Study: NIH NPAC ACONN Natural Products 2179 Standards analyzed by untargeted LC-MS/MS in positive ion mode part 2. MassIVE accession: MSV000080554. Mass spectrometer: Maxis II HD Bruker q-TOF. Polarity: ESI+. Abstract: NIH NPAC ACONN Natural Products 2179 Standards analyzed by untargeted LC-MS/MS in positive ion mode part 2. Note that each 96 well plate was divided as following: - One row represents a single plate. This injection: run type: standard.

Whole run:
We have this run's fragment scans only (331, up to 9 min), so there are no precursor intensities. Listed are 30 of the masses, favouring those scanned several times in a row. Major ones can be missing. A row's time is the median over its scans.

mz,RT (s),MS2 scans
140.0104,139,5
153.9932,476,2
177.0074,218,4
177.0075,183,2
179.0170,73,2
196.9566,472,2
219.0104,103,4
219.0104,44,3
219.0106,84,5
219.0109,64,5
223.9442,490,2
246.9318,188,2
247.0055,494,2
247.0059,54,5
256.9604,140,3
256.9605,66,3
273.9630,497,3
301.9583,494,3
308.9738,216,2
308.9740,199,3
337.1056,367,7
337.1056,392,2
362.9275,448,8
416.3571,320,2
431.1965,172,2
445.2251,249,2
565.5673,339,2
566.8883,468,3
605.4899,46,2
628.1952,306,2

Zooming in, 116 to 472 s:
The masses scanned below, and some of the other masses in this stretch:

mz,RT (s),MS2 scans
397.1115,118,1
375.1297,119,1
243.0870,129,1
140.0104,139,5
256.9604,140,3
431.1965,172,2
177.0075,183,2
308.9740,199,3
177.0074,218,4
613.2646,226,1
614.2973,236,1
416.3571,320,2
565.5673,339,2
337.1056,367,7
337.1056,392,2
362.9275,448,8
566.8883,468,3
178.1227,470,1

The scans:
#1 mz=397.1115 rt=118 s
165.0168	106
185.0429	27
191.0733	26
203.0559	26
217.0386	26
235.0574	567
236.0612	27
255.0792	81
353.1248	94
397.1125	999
C16H22NaO10+; most likely C16H22O10 as [M+Na]+. No structure assigned. Estimated probability 0.95.
Candidates for C16H22O10 [M+Na]+, with the chance of each: 0.07 Swertiamarin, C=CC1C(OC2OC(CO)C(O)C(O)C2O)OC=C2C(=O)OCCC21O; 0.06 Secologanate, C=CC1C(OC2OC(CO)C(O)C(O)C2O)OC=C(C(=O)O)C1CC=O; 0.05 Secologanic acid, C=CC1C(OC2OC(CO)C(O)C(O)C2O)OC=C2C(=O)OC(O)CC21; 0.82 not listed

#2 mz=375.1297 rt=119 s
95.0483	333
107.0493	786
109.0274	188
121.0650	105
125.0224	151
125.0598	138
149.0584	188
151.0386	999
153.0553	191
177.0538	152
Appears at about the same time as scan 1, and the two masses fit one molecule, C16H22O10, as [M+Na]+ there and [M+H]+ here. So this ion is probably C16H23O10+.
Candidates for C16H22O10 [M+H]+, with the chance of each: 0.10 Secologanate, C=CC1C(OC2OC(CO)C(O)C(O)C2O)OC=C(C(=O)O)C1CC=O; 0.04 Secologanic acid, C=CC1C(OC2OC(CO)C(O)C(O)C2O)OC=C2C(=O)OC(O)CC21; 0.86 not listed

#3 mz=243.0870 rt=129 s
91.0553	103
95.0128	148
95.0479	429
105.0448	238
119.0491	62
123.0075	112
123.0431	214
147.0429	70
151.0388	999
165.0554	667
C11H15O6+; most likely C11H14O6 as [M+H]+. No structure assigned. Estimated probability 0.93. Likely class: Prenol lipids.
Candidates for C11H14O6 [M+H]+, with the chance of each: 0.12 Elenolic acid, COC(=O)C1=COC(C)C(C=O)C1CC(=O)O; 0.04 CC=C1C(O)OC=C(C(=O)OC)C1CC(=O)O (in silico); 0.84 not listed

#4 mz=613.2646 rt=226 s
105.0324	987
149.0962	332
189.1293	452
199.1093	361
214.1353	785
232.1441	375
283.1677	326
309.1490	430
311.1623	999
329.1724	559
Composition C33H41O11+; not identified further. Estimated probability 0.91.

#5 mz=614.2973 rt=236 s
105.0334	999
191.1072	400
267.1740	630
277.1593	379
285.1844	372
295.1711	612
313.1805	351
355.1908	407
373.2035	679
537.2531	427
C33H44NO10+; most likely C33H40O10 as [M+NH4]+. No structure assigned. Estimated probability 0.99.

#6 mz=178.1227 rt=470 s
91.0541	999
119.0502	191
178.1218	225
Composition C11H16NO+; not identified further. Estimated probability 0.99.
Candidates for C11H16NO [M]+, with the chance of each: 0.21 (2-formylphenyl)methyl-trimethylazanium, C[N+](C)(C)Cc1ccccc1C=O; 0.21 (4-formylphenyl)methyl-trimethylazanium, C[N+](C)(C)Cc1ccc(C=O)cc1; 0.05 trimethyl-(2-oxo-1-phenylethyl)azanium, C[N+](C)(C)C(C=O)c1ccccc1; 0.05 trimethyl(phenacyl)azanium, C[N+](C)(C)CC(=O)c1ccccc1; 0.48 not listed

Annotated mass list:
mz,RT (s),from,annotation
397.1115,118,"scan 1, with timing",probably [M+Na]+ of the molecule that gives 375.1297 (C16H22O10)
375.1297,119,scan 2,probably C16H22O10 [M+H]+
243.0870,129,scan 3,probably C11H14O6 [M+H]+
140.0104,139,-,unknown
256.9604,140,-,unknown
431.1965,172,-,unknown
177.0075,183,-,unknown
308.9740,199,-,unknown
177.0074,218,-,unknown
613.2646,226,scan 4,C33H41O11+
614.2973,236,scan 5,probably C33H40O10 [M+NH4]+
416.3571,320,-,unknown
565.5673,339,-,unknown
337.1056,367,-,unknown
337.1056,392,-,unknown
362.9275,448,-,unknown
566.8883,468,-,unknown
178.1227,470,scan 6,C11H16NO+

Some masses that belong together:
- At 119 s, 2 masses probably come from one molecule, C16H22O10: 375.1297 [M+H]+ and 397.1115 [M+Na]+.